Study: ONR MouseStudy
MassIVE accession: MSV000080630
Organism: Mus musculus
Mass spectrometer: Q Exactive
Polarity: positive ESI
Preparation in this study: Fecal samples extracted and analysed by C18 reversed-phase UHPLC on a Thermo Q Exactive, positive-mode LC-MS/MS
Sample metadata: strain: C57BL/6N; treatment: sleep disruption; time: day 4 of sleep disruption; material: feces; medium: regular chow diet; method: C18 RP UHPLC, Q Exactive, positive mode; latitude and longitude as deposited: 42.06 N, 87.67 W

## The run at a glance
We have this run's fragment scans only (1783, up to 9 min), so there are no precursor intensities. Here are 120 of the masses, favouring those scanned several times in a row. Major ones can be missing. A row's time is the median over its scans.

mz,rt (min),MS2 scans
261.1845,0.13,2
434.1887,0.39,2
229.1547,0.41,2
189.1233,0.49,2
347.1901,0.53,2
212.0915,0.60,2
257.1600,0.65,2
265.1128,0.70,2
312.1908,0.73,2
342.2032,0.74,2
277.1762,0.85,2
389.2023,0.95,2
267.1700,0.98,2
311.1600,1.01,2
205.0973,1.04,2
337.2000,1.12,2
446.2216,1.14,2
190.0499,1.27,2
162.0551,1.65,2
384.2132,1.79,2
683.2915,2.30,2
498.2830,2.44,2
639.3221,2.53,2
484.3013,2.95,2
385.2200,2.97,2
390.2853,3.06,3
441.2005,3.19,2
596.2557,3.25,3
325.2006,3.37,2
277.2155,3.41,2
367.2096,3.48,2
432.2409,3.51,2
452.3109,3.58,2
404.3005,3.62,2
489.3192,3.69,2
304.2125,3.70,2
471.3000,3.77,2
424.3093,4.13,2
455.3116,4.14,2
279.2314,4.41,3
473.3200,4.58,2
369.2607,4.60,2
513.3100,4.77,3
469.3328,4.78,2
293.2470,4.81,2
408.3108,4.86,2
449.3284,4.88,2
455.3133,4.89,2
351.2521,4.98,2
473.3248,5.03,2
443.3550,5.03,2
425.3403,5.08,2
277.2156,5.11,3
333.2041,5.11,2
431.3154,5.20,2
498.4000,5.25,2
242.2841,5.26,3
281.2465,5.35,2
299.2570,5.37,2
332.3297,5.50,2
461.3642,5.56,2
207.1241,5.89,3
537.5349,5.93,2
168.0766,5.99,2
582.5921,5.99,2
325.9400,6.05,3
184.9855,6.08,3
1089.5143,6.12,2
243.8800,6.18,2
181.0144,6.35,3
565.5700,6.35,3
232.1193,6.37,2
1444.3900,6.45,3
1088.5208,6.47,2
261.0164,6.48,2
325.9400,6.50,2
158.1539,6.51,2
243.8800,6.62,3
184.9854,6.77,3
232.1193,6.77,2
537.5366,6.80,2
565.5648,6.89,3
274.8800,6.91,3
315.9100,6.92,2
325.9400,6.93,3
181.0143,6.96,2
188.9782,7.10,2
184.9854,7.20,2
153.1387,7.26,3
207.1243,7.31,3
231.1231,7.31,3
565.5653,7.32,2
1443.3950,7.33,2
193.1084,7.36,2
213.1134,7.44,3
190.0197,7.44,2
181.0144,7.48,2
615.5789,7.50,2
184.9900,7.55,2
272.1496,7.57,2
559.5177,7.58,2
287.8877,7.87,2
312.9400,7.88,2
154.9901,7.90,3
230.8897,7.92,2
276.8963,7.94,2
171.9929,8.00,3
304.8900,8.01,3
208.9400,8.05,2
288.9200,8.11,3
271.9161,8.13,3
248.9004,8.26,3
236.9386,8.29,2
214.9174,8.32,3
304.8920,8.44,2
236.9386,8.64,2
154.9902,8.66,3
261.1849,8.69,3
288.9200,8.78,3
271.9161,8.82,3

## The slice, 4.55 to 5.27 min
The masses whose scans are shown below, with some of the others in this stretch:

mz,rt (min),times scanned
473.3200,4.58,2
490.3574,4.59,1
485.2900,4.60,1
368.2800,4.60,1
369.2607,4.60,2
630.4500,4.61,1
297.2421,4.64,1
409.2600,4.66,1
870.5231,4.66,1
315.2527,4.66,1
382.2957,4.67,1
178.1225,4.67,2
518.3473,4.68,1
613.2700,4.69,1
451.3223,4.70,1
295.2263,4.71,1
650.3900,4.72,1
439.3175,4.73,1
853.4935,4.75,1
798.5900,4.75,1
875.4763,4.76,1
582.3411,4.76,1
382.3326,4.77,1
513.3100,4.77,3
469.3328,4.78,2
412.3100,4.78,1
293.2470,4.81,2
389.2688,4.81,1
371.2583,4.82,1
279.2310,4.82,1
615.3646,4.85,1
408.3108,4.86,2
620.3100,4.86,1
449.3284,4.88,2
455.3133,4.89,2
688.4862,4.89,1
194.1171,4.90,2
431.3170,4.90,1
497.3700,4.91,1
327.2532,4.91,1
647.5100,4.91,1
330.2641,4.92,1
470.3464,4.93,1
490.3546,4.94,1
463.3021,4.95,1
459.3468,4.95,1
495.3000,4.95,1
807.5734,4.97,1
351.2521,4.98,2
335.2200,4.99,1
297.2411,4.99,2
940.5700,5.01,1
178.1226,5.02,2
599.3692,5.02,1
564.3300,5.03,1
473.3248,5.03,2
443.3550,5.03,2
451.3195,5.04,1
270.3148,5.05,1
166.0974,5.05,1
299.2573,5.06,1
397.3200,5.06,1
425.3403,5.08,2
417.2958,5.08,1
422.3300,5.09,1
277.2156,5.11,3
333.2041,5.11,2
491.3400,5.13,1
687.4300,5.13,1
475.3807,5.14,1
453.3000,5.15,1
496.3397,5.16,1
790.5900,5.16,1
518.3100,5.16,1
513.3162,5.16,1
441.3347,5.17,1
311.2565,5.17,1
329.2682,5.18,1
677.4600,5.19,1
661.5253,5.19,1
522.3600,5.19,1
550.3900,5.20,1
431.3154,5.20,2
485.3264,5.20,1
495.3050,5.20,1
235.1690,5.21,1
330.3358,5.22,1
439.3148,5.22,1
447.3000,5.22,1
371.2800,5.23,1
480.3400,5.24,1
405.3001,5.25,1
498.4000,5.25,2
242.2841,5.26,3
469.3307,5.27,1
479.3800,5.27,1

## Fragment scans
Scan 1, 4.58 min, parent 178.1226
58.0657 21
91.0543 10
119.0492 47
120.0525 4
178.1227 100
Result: The ion is C11H16NO+.
Assigned peaks:
  58.0657: C3H8N+
  91.0543: C7H7+
  119.0492: C8H7O+
  178.1227: C11H16NO+ precursor
Candidates for C11H16NO [M]+, with the chance of each:
  (3-formylphenyl)methyl-trimethylazanium, C[N+](C)(C)Cc1cccc(C=O)c1 (0.34)
  (2-formylphenyl)methyl-trimethylazanium, C[N+](C)(C)Cc1ccccc1C=O (0.27)
  trimethyl(phenacyl)azanium, C[N+](C)(C)CC(=O)c1ccccc1 (0.16)
  (4-formylphenyl)methyl-trimethylazanium, C[N+](C)(C)Cc1ccc(C=O)cc1 (0.04)
  something else (0.19)

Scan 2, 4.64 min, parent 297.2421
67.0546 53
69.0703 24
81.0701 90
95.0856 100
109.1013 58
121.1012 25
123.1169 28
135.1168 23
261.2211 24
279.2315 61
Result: The ion is C18H33O3+.
Assigned peaks:
  67.0546: C5H7+
  69.0703: C5H9+
  81.0701: C6H9+
  95.0856: C7H11+
  109.1013: C8H13+
  123.1169: C9H15+
  135.1168: C10H15+
  261.2211: C18H29O+
  279.2315: C18H31O2+

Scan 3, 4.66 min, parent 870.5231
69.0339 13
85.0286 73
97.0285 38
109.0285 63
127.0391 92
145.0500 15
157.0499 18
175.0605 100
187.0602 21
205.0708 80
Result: Ion C45H76NO15+, likely [M+NH4]+ of C45H72O15; structure open.
Assigned peaks:
  69.0339: C4H5O+
  85.0286: C4H5O2+
  97.0285: C5H5O2+
  109.0285: C6H5O2+
  127.0391: C6H7O3+
  145.0500: C6H9O4+
  157.0499: C7H9O4+
  175.0605: C7H11O5+
  187.0602: C8H11O5+
  205.0708: C8H13O6+

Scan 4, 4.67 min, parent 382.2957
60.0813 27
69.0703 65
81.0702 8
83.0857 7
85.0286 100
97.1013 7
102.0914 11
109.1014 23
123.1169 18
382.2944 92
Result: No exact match. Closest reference: CAR 18:2 ([M+H]+ 424.3421), shifted by -42.0470 (-C3H6). Formula C22H39NO4, [M+H]+. Probably C3H6 fewer (shorter chain); the site is not known. The scaffold is a hypothesis.
Assigned peaks:
  60.0813: C3H10N+
  69.0703: C5H9+
  81.0702: C6H9+
  83.0857: C6H11+
  85.0286: C4H5O2+
  97.1013: C7H13+
  109.1014: C8H13+
  123.1169: C9H15+
  382.2944: C22H40NO4+ precursor

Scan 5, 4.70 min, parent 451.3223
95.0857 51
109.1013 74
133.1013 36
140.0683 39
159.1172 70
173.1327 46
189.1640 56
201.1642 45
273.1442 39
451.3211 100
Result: The ion is C30H43O3+.
Assigned peaks:
  95.0857: C7H11+
  109.1013: C8H13+
  133.1013: C10H13+
  159.1172: C12H15+
  173.1327: C13H17+
  189.1640: C14H21+
  201.1642: C15H21+
  451.3211: C30H43O3+ precursor

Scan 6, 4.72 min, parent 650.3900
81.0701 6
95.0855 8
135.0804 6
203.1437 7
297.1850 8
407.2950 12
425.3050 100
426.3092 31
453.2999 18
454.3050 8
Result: Ion C35H56NO10+, likely [M+NH4]+ of C35H52O10; structure open.
Assigned peaks:
  81.0701: C6H9+
  95.0855: C7H11+
  135.0804: C9H11O+
  203.1437: C14H19O+
  297.1850: C20H25O2+
  407.2950: C28H39O2+
  425.3050: C28H41O3+
  453.2999: C29H41O4+

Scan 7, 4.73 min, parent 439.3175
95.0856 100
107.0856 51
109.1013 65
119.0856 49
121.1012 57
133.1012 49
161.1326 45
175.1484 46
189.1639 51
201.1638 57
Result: The ion is C29H43O3+.
Assigned peaks:
  95.0856: C7H11+
  107.0856: C8H11+
  109.1013: C8H13+
  119.0856: C9H11+
  133.1012: C10H13+
  161.1326: C12H17+
  175.1484: C13H19+
  189.1639: C14H21+
  201.1638: C15H21+

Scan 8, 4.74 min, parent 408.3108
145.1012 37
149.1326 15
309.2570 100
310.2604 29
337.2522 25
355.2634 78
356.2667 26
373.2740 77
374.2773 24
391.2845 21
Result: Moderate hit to 12-Ketolithocholic acid, CC12C(=O)CC3C(CCC4CC(O)CCC43C)C1CCC2C(C)CCC(=O)O; C24H38O4 as [M+NH4]+. The formula is firmer than the structure.
Assigned peaks:
  145.1012: C11H13+
  149.1326: C11H17+
  309.2570: C23H33+
  337.2522: C24H33O+
  355.2634: C24H35O2+
  373.2740: C24H37O3+
  391.2845: C24H39O4+

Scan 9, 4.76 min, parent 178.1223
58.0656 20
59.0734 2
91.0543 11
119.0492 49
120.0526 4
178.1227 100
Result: The ion is C11H16NO+.
Assigned peaks:
  58.0656: C3H8N+
  91.0543: C7H7+
  119.0492: C8H7O+
  178.1227: C11H16NO+ precursor
Candidates for C11H16NO [M]+, with the chance of each:
  (3-formylphenyl)methyl-trimethylazanium, C[N+](C)(C)Cc1cccc(C=O)c1 (0.34)
  (2-formylphenyl)methyl-trimethylazanium, C[N+](C)(C)Cc1ccccc1C=O (0.27)
  trimethyl(phenacyl)azanium, C[N+](C)(C)CC(=O)c1ccccc1 (0.16)
  (4-formylphenyl)methyl-trimethylazanium, C[N+](C)(C)Cc1ccc(C=O)cc1 (0.04)
  something else (0.19)

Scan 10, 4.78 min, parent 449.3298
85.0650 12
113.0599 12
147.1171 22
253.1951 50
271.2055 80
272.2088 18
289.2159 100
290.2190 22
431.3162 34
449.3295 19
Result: Ion C27H45O5+, likely [M+H]+ of C27H44O5; structure open.
Assigned peaks:
  85.0650: C5H9O+
  113.0599: C6H9O2+
  147.1171: C11H15+
  271.2055: C19H27O+
  289.2159: C19H29O2+
  431.3162: C27H43O4+
  449.3295: C27H45O5+ precursor

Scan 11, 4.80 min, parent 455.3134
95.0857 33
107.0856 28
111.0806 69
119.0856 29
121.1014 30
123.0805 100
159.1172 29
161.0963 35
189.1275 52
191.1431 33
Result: The ion is C29H43O4+.
Assigned peaks:
  95.0857: C7H11+
  107.0856: C8H11+
  111.0806: C7H11O+
  119.0856: C9H11+
  123.0805: C8H11O+
  159.1172: C12H15+
  161.0963: C11H13O+
  189.1275: C13H17O+
  191.1431: C13H19O+

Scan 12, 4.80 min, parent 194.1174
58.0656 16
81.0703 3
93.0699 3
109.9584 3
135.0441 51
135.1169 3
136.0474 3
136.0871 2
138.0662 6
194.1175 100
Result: The ion is C11H16NO2+.
Assigned peaks:
  58.0656: C3H8N+
  81.0703: C6H9+
  93.0699: C7H9+
  135.0441: C8H7O2+
  135.1169: C10H15+
  194.1175: C11H16NO2+ precursor

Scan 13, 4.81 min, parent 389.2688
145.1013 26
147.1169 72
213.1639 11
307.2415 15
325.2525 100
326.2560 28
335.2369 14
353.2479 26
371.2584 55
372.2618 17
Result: The ion is C24H37O4+.
Assigned peaks:
  145.1013: C11H13+
  147.1169: C11H15+
  213.1639: C16H21+
  307.2415: C23H31+
  325.2525: C23H33O+
  335.2369: C24H31O+
  353.2479: C24H33O2+
  371.2584: C24H35O3+

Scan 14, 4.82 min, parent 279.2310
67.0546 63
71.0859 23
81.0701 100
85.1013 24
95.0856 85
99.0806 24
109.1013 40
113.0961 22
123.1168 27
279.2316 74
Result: The ion is C18H31O2+.
Assigned peaks:
  67.0546: C5H7+
  71.0859: C5H11+
  81.0701: C6H9+
  85.1013: C6H13+
  95.0856: C7H11+
  99.0806: C6H11O+
  109.1013: C8H13+
  113.0961: C7H13O+
  123.1168: C9H15+
  279.2316: C18H31O2+ precursor

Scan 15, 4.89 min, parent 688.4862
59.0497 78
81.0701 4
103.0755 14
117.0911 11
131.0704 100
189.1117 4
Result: Ion C33H70NO13+, likely [M+NH4]+ of C33H66O13; structure open.
Assigned peaks:
  59.0497: C3H7O+
  81.0701: C6H9+
  103.0755: C5H11O2+
  117.0911: C6H13O2+
  131.0704: C6H11O3+
  189.1117: C9H17O4+
Candidates for C33H66O13 [M+NH4]+, with the chance of each:
  CC(O)COC(C)COC(C)COC(C)COC(C)COC(C)COC(C)COC(C)COC(C)COC(C)COC(C)C(=O)O (in silico) (0.10)
  CC(O)COC(C)COC(C)COC(C)COC(C)COC(C)COC(C)COC(C)COC(C)COC(C)COCCC(=O)O (0.08)
  something else (0.82)

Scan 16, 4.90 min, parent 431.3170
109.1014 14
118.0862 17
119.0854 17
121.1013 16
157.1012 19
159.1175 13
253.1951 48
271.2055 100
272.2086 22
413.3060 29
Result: Elutes with scan 10, and the two masses fit one molecule, C27H44O5, as [M+H]+ there and [M+H-H2O]+ here. So this ion is probably C27H43O4+.
Assigned peaks:
  109.1014: C8H13+
  119.0854: C9H11+
  157.1012: C12H13+
  159.1175: C12H15+
  253.1951: C19H25+
  271.2055: C19H27O+
  413.3060: C27H41O3+

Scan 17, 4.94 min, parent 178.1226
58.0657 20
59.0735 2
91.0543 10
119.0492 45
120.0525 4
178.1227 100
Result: The ion is C11H16NO+.
Assigned peaks:
  58.0657: C3H8N+
  91.0543: C7H7+
  119.0492: C8H7O+
  178.1227: C11H16NO+ precursor
Candidates for C11H16NO [M]+, with the chance of each:
  (3-formylphenyl)methyl-trimethylazanium, C[N+](C)(C)Cc1cccc(C=O)c1 (0.34)
  (2-formylphenyl)methyl-trimethylazanium, C[N+](C)(C)Cc1ccccc1C=O (0.27)
  trimethyl(phenacyl)azanium, C[N+](C)(C)CC(=O)c1ccccc1 (0.16)
  (4-formylphenyl)methyl-trimethylazanium, C[N+](C)(C)Cc1ccc(C=O)cc1 (0.04)
  something else (0.19)

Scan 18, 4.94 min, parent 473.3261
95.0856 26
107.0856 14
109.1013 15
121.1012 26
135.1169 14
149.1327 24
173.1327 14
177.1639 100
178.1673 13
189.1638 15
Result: Ion C29H45O5+, likely [M+H]+ of C29H44O5; structure open.
Assigned peaks:
  95.0856: C7H11+
  107.0856: C8H11+
  109.1013: C8H13+
  135.1169: C10H15+
  149.1327: C11H17+
  173.1327: C13H17+
  177.1639: C13H21+
  189.1638: C14H21+

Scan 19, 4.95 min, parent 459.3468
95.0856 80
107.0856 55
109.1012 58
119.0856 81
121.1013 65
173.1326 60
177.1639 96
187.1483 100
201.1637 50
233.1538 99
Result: Ion C29H47O4+, likely [M+H]+ of C29H46O4; structure open. Likely class: Prenol lipids.
Assigned peaks:
  95.0856: C7H11+
  107.0856: C8H11+
  109.1012: C8H13+
  119.0856: C9H11+
  173.1326: C13H17+
  177.1639: C13H21+
  187.1483: C14H19+
  201.1637: C15H21+
  233.1538: C15H21O2+

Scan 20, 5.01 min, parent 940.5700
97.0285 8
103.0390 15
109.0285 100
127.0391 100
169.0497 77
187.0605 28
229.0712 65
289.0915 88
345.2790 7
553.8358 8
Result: Ion C49H82NO16+, likely [M+NH4]+ of C49H78O16; structure open.
Assigned peaks:
  97.0285: C5H5O2+
  103.0390: C4H7O3+
  109.0285: C6H5O2+
  127.0391: C6H7O3+
  169.0497: C8H9O4+
  187.0605: C8H11O5+
  229.0712: C10H13O6+
  289.0915: C12H17O8+
  345.2790: C23H37O2+

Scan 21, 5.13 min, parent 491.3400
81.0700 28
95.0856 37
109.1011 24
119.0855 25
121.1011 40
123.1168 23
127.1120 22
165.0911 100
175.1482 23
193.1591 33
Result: Tentative composition C29H47O6+. Another ion of the same compound would help confirm this.
Assigned peaks:
  81.0700: C6H9+
  95.0856: C7H11+
  109.1011: C8H13+
  119.0855: C9H11+
  123.1168: C9H15+
  127.1120: C8H15O+
  165.0911: C10H13O2+
  175.1482: C13H19+
  193.1591: C13H21O+

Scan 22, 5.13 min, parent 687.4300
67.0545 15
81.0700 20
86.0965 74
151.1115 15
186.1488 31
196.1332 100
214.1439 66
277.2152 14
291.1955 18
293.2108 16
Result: Small ions: 86.0965 C5H12N+, 81.0700 C6H9+, 67.0545 C5H7+.

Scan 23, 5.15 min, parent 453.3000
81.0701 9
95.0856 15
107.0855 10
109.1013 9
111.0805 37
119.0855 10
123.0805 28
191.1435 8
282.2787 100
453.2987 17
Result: The ion is C29H41O4+.

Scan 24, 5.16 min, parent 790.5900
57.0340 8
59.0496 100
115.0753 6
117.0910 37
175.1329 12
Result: Likely CC(O)COC(C)COC(C)COC(C)COC(C)COC(C)COC(C)COC(C)COC(C)COC(C)COC(C)COC(C)COC(C)CO (C39H80O14, [M+NH4]+).
Assigned peaks:
  57.0340: C3H5O+
  59.0496: C3H7O+
  115.0753: C6H11O2+
  117.0910: C6H13O2+
  175.1329: C9H19O3+
Candidates for C39H80O14 [M+NH4]+, with the chance of each:
  CC(O)COC(C)COC(C)COC(C)COC(C)COC(C)COC(C)COC(C)COC(C)COC(C)COC(C)COC(C)COC(C)CO (0.77)
  something else (0.23)

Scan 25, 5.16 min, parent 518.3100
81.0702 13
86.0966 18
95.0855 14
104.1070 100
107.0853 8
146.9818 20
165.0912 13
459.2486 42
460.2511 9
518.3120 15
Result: Tentative composition C29H44NO7+. The call may need more than this one scan.
Assigned peaks:
  81.0702: C6H9+
  86.0966: C5H12N+
  95.0855: C7H11+
  104.1070: C5H14NO+
  107.0853: C8H11+
  165.0912: C10H13O2+
  518.3120: C29H44NO7+ precursor

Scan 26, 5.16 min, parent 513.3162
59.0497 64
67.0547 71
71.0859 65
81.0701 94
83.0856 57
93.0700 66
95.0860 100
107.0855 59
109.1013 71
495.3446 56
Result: Small ions: 109.1013 C8H13+, 107.0855 C8H11+, 95.0860 C7H11+, 93.0700 C7H9+, 83.0856 C6H11+, 81.0701 C6H9+, 71.0859 C5H11+, 67.0547 C5H7+, 59.0497 C3H7O+. Candidate ion formulas, none certain: C26H45N2O8+, score 0.16. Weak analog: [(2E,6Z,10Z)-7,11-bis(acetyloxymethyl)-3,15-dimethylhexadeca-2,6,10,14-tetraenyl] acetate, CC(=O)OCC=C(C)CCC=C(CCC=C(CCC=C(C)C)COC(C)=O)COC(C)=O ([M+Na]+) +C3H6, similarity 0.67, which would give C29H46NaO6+.

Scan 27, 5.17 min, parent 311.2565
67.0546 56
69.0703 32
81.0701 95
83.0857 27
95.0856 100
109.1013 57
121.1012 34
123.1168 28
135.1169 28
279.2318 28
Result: Tentative composition C19H35O3+. This scan alone may not settle the call.
Assigned peaks:
  67.0546: C5H7+
  69.0703: C5H9+
  81.0701: C6H9+
  83.0857: C6H11+
  95.0856: C7H11+
  109.1013: C8H13+
  123.1168: C9H15+
  135.1169: C10H15+
  279.2318: C18H31O2+

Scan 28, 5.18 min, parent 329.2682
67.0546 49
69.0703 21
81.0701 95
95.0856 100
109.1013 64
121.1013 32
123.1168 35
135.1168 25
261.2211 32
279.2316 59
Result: Ion C19H37O4+, likely [M+H]+ of C19H36O4; structure open.
Assigned peaks:
  67.0546: C5H7+
  69.0703: C5H9+
  81.0701: C6H9+
  95.0856: C7H11+
  109.1013: C8H13+
  123.1168: C9H15+
  135.1168: C10H15+
  261.2211: C18H29O+
  279.2316: C18H31O2+

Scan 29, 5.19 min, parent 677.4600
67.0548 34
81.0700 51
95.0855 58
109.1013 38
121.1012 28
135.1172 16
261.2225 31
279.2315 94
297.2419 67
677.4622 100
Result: Small ions: 135.1172 C10H15+, 109.1013 C8H13+, 95.0855 C7H11+, 81.0700 C6H9+, 67.0548 C5H7+. Candidate ion formulas, none certain: C39H65O9+, score 0.31.

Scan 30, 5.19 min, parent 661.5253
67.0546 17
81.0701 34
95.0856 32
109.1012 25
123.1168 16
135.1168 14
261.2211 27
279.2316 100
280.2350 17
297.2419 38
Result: Candidate ion formulas, none certain: C37H73O9+, score 0.58. The first would be C37H72O9 as [M+H]+. Under C37H73O9+: peaks explained: 297.2419 C18H33O3+, 279.2316 C18H31O2+, 261.2211 C18H29O+, 135.1168 C10H15+, 123.1168 C9H15+, 109.1012 C8H13+, 95.0856 C7H11+, 81.0701 C6H9+, 67.0546 C5H7+.

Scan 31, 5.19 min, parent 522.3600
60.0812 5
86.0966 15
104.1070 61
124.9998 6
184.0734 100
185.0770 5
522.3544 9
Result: Small ions: 104.1070 C5H14NO+, 86.0966 C5H12N+, 60.0812 C3H10N+.

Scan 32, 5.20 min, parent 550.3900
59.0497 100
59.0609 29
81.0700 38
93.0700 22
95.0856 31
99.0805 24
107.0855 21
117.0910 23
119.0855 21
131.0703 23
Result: Small ions: 119.0855 C9H11+, 107.0855 C8H11+, 95.0856 C7H11+, 93.0700 C7H9+, 81.0700 C6H9+, 59.0609 C2H7N2+, 59.0497 C3H7O+. Candidate ion formulas, none certain: C35H52NO4+, score 0.35.

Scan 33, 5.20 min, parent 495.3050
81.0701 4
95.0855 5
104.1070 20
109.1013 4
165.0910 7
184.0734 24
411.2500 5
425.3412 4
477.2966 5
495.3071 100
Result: Losses from the precursor: H2O to 477.2966. Small ions: 109.1013 C8H13+, 104.1070 C5H14NO+, 95.0855 C7H11+, 81.0701 C6H9+. Candidate ion formulas, none certain: C26H43N2O7+, score 0.48.

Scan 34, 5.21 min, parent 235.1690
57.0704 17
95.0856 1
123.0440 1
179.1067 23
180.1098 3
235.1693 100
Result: Likely 3,5-Ditert-butyl-4-hydroxybenzaldehyde, CC(C)(C)c1cc(C=O)cc(C(C)(C)C)c1O (C15H22O2, [M+H]+).
Assigned peaks:
  57.0704: C4H9+ (piece *C(C)(C)C)
  95.0856: C7H11+
  123.0440: C7H7O2+
  179.1067: C11H15O2+ (piece *c1cc(C=O)cc(C(C)(C)C)c1O)
  235.1693: C15H23O2+ precursor
Candidates for C15H22O2 [M+H]+, with the chance of each:
  3,5-Ditert-butyl-4-hydroxybenzaldehyde, CC(C)(C)c1cc(C=O)cc(C(C)(C)C)c1O (0.88)
  3,5-Di-tert-butylsalicylaldehyde, CC(C)(C)c1cc(C=O)c(O)c(C(C)(C)C)c1 (0.06)
  something else (0.06)

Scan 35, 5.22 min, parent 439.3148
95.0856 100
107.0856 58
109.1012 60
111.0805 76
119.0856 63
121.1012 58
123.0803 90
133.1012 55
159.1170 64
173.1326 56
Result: Candidate ion formulas, none certain: C24H43N2O5+, score 0.76. The first would be C24H42N2O5 as [M+H]+. Under C24H43N2O5+: fragment formulas: 173.1326 C13H17+, 159.1170 C12H15+, 133.1012 C10H13+, 123.0803 C8H11O+, 119.0856 C9H11+, 111.0805 C7H11O+, 109.1012 C8H13+, 107.0856 C8H11+, 95.0856 C7H11+.

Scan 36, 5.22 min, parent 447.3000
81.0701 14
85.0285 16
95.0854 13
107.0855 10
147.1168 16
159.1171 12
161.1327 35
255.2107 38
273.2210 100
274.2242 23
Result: Small ions: 161.1327 C12H17+, 159.1171 C12H15+, 147.1168 C11H15+, 107.0855 C8H11+, 95.0854 C7H11+, 85.0285 C4H5O2+, 81.0701 C6H9+. Candidate ion formulas, none certain: C29H39N2O2+, score 0.35.

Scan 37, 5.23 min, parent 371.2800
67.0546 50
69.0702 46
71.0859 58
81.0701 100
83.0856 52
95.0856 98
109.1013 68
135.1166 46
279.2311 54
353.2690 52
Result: A weak lead: MG 18:2;O, C21H38O5, [M+H]+.
Assigned peaks:
  67.0546: C5H7+
  69.0702: C5H9+
  71.0859: C5H11+
  81.0701: C6H9+
  83.0856: C6H11+
  95.0856: C7H11+
  109.1013: C8H13+
  135.1166: C10H15+
  279.2311: C18H31O2+
  353.2690: C21H37O4+

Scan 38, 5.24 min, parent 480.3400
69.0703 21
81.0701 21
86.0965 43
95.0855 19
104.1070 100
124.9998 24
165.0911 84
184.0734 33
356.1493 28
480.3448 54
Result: Small ions: 104.1070 C5H14NO+, 95.0855 C7H11+, 86.0965 C5H12N+, 81.0701 C6H9+, 69.0703 C5H9+.

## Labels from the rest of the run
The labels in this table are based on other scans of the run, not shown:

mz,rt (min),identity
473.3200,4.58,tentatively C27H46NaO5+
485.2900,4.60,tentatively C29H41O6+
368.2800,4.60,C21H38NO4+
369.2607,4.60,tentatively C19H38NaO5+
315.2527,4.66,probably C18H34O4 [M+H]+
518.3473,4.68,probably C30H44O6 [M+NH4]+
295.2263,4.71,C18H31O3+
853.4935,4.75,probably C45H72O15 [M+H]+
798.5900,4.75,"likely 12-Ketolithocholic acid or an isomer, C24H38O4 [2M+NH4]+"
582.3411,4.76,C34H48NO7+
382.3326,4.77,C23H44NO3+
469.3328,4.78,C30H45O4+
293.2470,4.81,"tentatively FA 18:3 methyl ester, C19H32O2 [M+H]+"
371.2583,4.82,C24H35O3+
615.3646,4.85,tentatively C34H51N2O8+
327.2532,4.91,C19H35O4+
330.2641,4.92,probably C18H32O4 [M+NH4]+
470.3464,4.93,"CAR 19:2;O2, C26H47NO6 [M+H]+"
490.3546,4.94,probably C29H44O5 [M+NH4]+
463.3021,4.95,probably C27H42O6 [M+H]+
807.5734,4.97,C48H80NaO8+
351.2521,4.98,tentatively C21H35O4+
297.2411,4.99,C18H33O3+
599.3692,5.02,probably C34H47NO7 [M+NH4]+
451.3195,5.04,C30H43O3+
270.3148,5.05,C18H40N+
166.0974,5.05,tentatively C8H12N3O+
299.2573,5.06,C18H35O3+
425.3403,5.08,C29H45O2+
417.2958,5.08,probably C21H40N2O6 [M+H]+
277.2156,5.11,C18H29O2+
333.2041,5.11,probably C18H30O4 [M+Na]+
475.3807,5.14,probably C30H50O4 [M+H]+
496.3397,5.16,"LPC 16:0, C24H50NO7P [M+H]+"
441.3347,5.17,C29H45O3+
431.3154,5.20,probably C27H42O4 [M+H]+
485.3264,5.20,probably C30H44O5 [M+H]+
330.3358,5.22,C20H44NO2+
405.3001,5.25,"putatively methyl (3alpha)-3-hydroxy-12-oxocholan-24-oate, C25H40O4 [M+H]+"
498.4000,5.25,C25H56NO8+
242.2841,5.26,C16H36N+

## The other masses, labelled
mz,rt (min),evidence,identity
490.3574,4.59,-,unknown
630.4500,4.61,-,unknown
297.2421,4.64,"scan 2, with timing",probably [M+H-H2O]+ of the molecule that gives 315.2527 (C18H34O4)
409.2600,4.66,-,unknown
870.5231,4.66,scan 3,probably C45H72O15 [M+NH4]+
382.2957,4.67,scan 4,probably C22H39NO4 [M+H]+
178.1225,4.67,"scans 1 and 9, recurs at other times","C11H16NO+ (perhaps background, or a peak's tail)"
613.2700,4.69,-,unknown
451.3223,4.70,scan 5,C30H43O3+
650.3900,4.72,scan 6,probably C35H52O10 [M+NH4]+
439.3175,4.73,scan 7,C29H43O3+
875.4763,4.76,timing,probably [M+Na]+ of the molecule that gives 853.4935 (C45H72O15)
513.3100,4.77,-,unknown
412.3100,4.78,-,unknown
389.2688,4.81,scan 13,C24H37O4+
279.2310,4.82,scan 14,C18H31O2+
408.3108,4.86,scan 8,"tentatively 12-Ketolithocholic acid or an isomer, C24H38O4 [M+NH4]+"
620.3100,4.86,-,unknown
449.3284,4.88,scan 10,probably C27H44O5 [M+H]+
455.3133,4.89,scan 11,C29H43O4+
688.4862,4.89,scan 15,probably C33H66O13 [M+NH4]+
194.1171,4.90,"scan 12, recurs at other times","C11H16NO2+ (perhaps background, or a peak's tail)"
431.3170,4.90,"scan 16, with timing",probably [M+H-H2O]+ of the molecule that gives 449.3284 (C27H44O5)
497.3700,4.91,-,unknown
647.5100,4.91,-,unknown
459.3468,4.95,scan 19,probably C29H46O4 [M+H]+
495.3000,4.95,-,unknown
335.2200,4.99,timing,probably [M+Na]+ of the molecule that gives 330.2641 (C18H32O4)
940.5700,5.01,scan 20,probably C49H78O16 [M+NH4]+
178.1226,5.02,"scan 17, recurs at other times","C11H16NO+ (perhaps background, or a peak's tail)"
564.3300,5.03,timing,probably [M+H-H2O]+ of the molecule that gives 599.3692 (C34H47NO7)
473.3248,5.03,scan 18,probably C29H44O5 [M+H]+
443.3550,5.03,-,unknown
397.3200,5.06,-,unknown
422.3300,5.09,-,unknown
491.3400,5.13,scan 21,tentatively C29H47O6+
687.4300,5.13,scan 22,unknown
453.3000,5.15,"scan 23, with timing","probably C29H41O4+, though it may just be [M+Na]+ of the molecule that gives 431.3154 (C27H42O4)"
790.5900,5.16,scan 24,"likely CC(O)COC(C)COC(C)COC(C)COC(C)COC(C)COC(C)COC(C)COC(C)COC(C)COC(C)COC(C)COC(C)CO, C39H80O14 [M+NH4]+, usually a lab contaminant"
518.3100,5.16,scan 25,tentatively C29H44NO7+
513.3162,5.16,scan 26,unknown
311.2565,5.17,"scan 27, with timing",probably [M+H-H2O]+ of the molecule that gives 329.2682 (C19H36O4)
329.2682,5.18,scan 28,probably C19H36O4 [M+H]+
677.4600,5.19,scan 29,unknown
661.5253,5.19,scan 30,unknown
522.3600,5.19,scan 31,unknown
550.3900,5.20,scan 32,unknown
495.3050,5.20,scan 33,unknown
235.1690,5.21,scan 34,"likely 3,5-Ditert-butyl-4-hydroxybenzaldehyde, C15H22O2 [M+H]+, usually a lab contaminant"
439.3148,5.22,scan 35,unknown
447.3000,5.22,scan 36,unknown
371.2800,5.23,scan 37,"tentatively MG 18:2;O, C21H38O5 [M+H]+"
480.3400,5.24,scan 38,unknown
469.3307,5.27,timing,"probably [2M+H]+ of the molecule that gives 235.1690 (likely 3,5-Ditert-butyl-4-hydroxybenzaldehyde), usually a lab contaminant"
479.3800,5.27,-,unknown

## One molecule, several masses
- At 4.66 min, 2 masses probably come from one molecule, C18H34O4: 315.2527 [M+H]+ and 297.2421 [M+H-H2O]+.
- At 4.75 min, 2 masses probably come from one molecule, C45H72O15: 853.4935 [M+H]+ and 875.4763 [M+Na]+.
- At 4.88 min, 2 masses probably come from one molecule, C27H44O5: 449.3284 [M+H]+ and 431.3170 [M+H-H2O]+.
- At 4.92 min, 2 masses probably come from one molecule, C18H32O4: 330.2641 [M+NH4]+ and 335.2200 [M+Na]+.
- At 5.02 min, 2 masses probably come from one molecule, C34H47NO7: 599.3692 [M+NH4]+ and 564.3300 [M+H-H2O]+.
- At 5.18 min, 2 masses probably come from one molecule, C19H36O4: 329.2682 [M+H]+ and 311.2565 [M+H-H2O]+.
- At 5.21 min, 2 masses probably come from one molecule, likely 3,5-Ditert-butyl-4-hydroxybenzaldehyde (C15H22O2), usually a lab contaminant: 235.1690 [M+H]+ and 469.3307 [2M+H]+.